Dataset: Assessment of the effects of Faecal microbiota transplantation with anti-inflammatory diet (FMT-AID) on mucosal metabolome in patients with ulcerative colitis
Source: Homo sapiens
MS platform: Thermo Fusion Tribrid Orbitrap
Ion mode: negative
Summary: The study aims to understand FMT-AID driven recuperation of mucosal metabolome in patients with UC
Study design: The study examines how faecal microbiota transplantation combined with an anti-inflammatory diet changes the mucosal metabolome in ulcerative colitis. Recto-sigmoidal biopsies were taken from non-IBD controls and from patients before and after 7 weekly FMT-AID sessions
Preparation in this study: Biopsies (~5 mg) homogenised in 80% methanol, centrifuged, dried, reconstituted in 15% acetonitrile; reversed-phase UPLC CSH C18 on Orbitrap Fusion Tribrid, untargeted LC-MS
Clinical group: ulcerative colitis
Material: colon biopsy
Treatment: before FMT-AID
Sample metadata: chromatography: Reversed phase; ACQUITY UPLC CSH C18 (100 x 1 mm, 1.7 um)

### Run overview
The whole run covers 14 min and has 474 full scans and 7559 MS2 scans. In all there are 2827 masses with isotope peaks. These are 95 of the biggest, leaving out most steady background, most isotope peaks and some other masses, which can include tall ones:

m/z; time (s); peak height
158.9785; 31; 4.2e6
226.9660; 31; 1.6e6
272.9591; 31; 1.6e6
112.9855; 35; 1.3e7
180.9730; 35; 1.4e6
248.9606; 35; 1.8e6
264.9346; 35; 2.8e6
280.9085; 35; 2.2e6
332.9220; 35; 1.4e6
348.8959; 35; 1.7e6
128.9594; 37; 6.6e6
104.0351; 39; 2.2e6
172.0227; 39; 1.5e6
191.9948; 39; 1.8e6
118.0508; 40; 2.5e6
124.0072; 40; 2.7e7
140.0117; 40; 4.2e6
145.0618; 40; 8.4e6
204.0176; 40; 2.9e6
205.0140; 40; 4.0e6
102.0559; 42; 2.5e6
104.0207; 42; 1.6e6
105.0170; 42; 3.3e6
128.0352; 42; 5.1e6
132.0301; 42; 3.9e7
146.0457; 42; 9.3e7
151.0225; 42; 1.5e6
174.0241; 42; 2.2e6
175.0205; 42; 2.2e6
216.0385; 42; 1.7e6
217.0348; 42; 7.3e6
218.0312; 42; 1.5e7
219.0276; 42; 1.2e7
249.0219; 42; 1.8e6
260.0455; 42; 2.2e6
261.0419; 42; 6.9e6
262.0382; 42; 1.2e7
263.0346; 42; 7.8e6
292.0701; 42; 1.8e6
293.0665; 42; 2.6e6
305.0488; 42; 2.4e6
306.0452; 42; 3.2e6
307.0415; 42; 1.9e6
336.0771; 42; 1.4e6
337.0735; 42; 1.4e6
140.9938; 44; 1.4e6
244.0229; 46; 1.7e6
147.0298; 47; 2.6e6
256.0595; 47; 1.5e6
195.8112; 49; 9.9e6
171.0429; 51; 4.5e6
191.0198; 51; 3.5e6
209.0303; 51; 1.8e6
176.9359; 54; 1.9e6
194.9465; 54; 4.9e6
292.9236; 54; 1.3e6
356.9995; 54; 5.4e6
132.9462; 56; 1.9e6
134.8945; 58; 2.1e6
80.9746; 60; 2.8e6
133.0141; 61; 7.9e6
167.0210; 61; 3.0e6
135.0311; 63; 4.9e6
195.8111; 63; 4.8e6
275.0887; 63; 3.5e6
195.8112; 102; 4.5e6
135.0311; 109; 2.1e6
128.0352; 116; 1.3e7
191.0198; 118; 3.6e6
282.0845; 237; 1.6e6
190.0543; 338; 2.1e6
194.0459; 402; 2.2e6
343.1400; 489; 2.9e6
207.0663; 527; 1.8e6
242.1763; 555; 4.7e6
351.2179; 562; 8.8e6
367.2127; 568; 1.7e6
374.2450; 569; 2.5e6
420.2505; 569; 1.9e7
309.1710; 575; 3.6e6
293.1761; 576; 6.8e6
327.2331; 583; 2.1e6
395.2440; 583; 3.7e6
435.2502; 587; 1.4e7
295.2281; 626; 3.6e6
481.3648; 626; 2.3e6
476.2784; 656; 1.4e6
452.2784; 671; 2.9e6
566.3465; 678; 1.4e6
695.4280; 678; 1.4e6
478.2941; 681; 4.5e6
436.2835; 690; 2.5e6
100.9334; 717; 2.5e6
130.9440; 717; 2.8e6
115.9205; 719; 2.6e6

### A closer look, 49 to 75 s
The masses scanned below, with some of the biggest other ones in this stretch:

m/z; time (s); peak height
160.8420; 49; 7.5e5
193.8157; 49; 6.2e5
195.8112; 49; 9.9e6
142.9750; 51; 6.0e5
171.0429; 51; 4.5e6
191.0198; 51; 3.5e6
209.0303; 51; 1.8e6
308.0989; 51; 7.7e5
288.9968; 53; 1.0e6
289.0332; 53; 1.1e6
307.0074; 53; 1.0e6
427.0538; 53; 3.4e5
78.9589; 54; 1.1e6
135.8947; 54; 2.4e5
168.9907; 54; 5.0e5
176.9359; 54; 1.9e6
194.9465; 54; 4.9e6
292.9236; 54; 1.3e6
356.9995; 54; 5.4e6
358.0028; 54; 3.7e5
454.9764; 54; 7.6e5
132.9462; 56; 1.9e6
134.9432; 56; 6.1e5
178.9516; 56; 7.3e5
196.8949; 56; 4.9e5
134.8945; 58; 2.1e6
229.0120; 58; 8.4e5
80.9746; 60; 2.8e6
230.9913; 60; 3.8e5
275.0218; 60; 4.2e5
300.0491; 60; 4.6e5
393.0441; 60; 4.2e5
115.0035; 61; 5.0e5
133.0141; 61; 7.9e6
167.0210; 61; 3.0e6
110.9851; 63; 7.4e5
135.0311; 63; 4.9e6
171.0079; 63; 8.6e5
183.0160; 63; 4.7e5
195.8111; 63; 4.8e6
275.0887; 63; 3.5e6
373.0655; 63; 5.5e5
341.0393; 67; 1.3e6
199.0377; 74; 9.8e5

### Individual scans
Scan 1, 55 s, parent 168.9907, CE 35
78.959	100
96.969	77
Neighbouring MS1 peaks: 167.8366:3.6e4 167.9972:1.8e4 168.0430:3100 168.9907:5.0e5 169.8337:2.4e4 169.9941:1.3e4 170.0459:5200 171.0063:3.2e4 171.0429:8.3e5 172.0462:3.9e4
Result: Likely Glyceraldehyde 3-phosphate, O=CC(O)COP(=O)(O)O (C3H7O6P, [M-H]-). (p = 0.72).
Candidates for C3H7O6P [M-H]-, with the chance of each:
Glyceraldehyde 3-phosphate, O=CC(O)COP(=O)(O)O (0.72)
not listed (0.28)

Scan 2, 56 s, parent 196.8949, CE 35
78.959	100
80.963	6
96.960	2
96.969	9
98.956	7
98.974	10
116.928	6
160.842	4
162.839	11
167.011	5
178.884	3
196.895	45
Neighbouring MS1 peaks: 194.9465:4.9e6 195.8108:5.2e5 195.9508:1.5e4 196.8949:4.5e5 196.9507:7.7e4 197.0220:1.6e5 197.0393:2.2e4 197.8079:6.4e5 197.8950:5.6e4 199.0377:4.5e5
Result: Likely inorganic or metal-containing ion. (p = 0.80)

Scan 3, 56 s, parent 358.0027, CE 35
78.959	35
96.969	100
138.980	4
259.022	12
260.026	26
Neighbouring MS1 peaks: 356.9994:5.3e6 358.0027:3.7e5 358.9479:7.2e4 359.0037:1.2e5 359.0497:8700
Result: Mass differences fit H3PO4 to 260.026. Ion formula C6H15O13P2-; adduct and structure open. The selected precursor is its M+1 isotope peak. (p = 0.97)

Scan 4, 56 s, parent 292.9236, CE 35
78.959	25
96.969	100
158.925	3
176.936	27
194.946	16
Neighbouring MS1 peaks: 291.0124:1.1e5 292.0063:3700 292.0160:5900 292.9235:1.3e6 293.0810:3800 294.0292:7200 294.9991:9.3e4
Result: Likely inorganic or metal-containing ion. (p = 0.80)

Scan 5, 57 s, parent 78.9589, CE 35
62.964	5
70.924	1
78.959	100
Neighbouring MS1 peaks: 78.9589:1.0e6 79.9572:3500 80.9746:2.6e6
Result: Ion formula O3P-; adduct and structure open. May be an in-source fragment.

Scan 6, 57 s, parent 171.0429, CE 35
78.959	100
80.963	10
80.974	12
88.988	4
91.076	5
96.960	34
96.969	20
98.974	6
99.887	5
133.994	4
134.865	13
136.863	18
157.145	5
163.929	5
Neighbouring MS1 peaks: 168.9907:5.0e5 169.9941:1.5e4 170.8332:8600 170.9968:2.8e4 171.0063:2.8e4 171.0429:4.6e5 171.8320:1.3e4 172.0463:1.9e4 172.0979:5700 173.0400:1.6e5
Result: Likely inorganic or metal-containing ion. (p = 0.80)

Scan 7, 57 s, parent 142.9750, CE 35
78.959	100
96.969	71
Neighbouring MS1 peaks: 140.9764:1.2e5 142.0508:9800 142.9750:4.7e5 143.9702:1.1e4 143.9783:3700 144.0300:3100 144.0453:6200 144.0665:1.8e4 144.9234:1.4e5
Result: Mass differences fit CH2O2 to 96.969, CH2O2 + H2O to 78.959. Best ion formula, uncertain: CH4O6P-. (p = 0.87)

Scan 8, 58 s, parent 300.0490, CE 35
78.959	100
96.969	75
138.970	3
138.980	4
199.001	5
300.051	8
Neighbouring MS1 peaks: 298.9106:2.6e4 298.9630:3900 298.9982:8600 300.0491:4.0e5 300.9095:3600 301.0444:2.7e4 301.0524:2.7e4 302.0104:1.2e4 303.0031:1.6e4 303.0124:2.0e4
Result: Mass differences fit C8H13NO5 to 96.969. [M-H]- of C8H16NO9P; best candidate, uncertain: N-Acetyl-D-Glucosamine 6-Phosphate, CC(=O)NC1C(O)OC(COP(=O)(O)O)C(O)C1O. (p = 0.61). Class: Organooxygen compounds.
Candidates for C8H16NO9P [M-H]-, with the chance of each:
N-Acetyl-D-Glucosamine 6-Phosphate, CC(=O)NC1C(O)OC(COP(=O)(O)O)C(O)C1O (0.61)
CC(=O)NC(C=O)C(O)C(O)C(O)COP(=O)(O)O (0.07)
not listed (0.32)

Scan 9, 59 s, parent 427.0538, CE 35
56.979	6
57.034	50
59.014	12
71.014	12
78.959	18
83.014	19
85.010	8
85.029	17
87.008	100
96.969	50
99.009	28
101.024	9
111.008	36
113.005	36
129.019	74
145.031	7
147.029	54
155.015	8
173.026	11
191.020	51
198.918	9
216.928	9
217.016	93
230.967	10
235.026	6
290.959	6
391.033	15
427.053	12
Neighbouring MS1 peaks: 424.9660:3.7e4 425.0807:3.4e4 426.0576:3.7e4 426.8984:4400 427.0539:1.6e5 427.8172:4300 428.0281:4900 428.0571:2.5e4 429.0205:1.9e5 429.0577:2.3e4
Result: Mass differences fit 2 H2O to 391.033. No confident formula. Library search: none.

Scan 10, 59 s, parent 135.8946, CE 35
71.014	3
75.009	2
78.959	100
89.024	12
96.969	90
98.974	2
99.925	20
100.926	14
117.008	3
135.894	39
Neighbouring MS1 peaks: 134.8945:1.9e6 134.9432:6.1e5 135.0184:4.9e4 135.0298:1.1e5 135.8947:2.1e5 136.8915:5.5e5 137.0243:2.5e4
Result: Likely inorganic or metal-containing ion. (p = 0.80)

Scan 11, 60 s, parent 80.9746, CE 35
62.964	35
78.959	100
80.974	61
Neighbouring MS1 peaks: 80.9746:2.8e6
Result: Mass differences fit H2O to 62.964. Ion formula H2O3P-; adduct and structure open. May be an in-source fragment.

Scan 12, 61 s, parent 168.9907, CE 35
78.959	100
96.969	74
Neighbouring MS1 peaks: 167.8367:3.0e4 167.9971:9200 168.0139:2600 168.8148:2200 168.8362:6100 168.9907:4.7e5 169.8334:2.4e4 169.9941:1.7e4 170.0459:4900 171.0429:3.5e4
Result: Likely Glyceraldehyde 3-phosphate, O=CC(O)COP(=O)(O)O (C3H7O6P, [M-H]-). (p = 0.72).
Candidates for C3H7O6P [M-H]-, with the chance of each:
Glyceraldehyde 3-phosphate, O=CC(O)COP(=O)(O)O (0.72)
not listed (0.28)

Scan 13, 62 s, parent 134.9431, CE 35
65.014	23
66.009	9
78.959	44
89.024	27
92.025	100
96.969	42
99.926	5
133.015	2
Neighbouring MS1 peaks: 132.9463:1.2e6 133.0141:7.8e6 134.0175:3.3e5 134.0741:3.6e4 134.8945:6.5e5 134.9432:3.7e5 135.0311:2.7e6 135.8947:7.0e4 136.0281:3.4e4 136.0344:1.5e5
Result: No confident formula. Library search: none. The spectrum may be mixed.

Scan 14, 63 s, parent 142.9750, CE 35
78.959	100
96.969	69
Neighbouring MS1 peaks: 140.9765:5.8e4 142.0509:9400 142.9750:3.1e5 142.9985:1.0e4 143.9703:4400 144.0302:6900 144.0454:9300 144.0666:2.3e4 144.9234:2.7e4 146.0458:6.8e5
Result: Mass differences fit CH2O2 to 96.969, CH2O2 + H2O to 78.959. Best ion formula, uncertain: CH4O6P-. (p = 0.87)

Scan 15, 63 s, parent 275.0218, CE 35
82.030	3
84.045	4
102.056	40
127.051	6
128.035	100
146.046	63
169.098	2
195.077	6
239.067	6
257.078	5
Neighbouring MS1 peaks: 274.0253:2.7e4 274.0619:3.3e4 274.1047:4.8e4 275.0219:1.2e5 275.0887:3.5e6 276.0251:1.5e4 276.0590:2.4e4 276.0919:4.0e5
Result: No confident formula. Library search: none. The spectrum may be mixed.

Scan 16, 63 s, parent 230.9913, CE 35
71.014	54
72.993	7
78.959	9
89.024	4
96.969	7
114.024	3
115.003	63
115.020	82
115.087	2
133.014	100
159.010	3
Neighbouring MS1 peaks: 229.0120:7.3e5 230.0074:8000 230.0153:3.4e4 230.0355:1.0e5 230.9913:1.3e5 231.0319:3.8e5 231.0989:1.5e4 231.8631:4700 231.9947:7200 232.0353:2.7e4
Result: Mass differences fit H3PO4 to 133.014. C4H8O9P-; most likely C4H9O9P as [M-H]-. No structure assigned. (p = 0.82) The spectrum may be mixed.

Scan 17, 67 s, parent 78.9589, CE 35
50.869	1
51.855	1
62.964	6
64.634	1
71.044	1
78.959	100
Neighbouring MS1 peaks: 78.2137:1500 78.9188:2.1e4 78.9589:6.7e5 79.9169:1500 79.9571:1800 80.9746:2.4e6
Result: Elutes with scan 7, which has this ion among its fragments, so it may be a piece formed before the scan. Without that clue: Ion formula O3P-; adduct and structure open. May be an in-source fragment.

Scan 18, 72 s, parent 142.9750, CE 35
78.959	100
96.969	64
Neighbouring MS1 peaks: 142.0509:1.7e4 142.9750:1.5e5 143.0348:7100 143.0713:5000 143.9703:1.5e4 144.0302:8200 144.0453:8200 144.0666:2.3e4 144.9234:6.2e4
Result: Mass differences fit CH2O2 to 96.969, CH2O2 + H2O to 78.959. Best ion formula, uncertain: CH4O6P-. (p = 0.87)

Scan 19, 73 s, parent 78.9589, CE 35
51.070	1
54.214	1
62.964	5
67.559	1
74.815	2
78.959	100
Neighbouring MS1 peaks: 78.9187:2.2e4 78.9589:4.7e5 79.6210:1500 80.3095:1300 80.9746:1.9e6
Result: This mass peaks at the same time as that of scan 7, which has this ion among its fragments, so it may be a piece broken off in the ion source. From this scan alone: Ion formula O3P-; adduct and structure open. May be an in-source fragment.

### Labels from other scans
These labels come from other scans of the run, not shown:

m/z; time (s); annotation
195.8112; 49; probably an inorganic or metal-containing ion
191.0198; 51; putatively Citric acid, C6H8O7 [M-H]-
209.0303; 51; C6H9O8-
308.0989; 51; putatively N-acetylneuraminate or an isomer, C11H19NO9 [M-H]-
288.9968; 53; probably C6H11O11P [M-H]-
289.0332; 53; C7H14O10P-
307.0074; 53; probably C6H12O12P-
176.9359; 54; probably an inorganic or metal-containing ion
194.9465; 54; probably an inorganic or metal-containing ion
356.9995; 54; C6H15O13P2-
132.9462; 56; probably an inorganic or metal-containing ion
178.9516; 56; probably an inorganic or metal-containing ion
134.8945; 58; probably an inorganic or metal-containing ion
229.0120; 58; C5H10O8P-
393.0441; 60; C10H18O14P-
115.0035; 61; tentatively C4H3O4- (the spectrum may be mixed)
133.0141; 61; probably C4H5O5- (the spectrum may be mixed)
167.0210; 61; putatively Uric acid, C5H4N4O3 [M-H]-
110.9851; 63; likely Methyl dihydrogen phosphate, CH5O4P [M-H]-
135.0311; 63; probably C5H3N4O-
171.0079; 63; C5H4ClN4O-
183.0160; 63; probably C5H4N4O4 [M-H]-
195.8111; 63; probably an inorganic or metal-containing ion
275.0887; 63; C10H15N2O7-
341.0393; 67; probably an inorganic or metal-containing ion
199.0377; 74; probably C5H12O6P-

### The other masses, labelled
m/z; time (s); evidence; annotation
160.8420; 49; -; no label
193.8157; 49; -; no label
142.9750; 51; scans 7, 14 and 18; tentatively CH4O6P-
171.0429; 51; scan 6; probably an inorganic or metal-containing ion
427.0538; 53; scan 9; no label
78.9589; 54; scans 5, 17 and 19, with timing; O3P-, probably an in-source fragment of the molecule that gives 142.9750 (tentatively CH4O6P-)
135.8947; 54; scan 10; probably an inorganic or metal-containing ion
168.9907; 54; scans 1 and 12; likely Glyceraldehyde 3-phosphate, C3H7O6P [M-H]-
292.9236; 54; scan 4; probably an inorganic or metal-containing ion
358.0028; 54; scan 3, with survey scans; probably an isotope peak of 356.9995
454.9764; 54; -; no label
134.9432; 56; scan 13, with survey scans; probably an isotope peak of 132.9462
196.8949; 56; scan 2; probably an inorganic or metal-containing ion
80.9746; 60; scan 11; probably H2O3P-
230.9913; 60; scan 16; probably C4H9O9P [M-H]- (the spectrum may be mixed)
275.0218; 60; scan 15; no label
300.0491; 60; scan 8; tentatively N-Acetyl-D-Glucosamine 6-Phosphate, C8H16NO9P [M-H]-
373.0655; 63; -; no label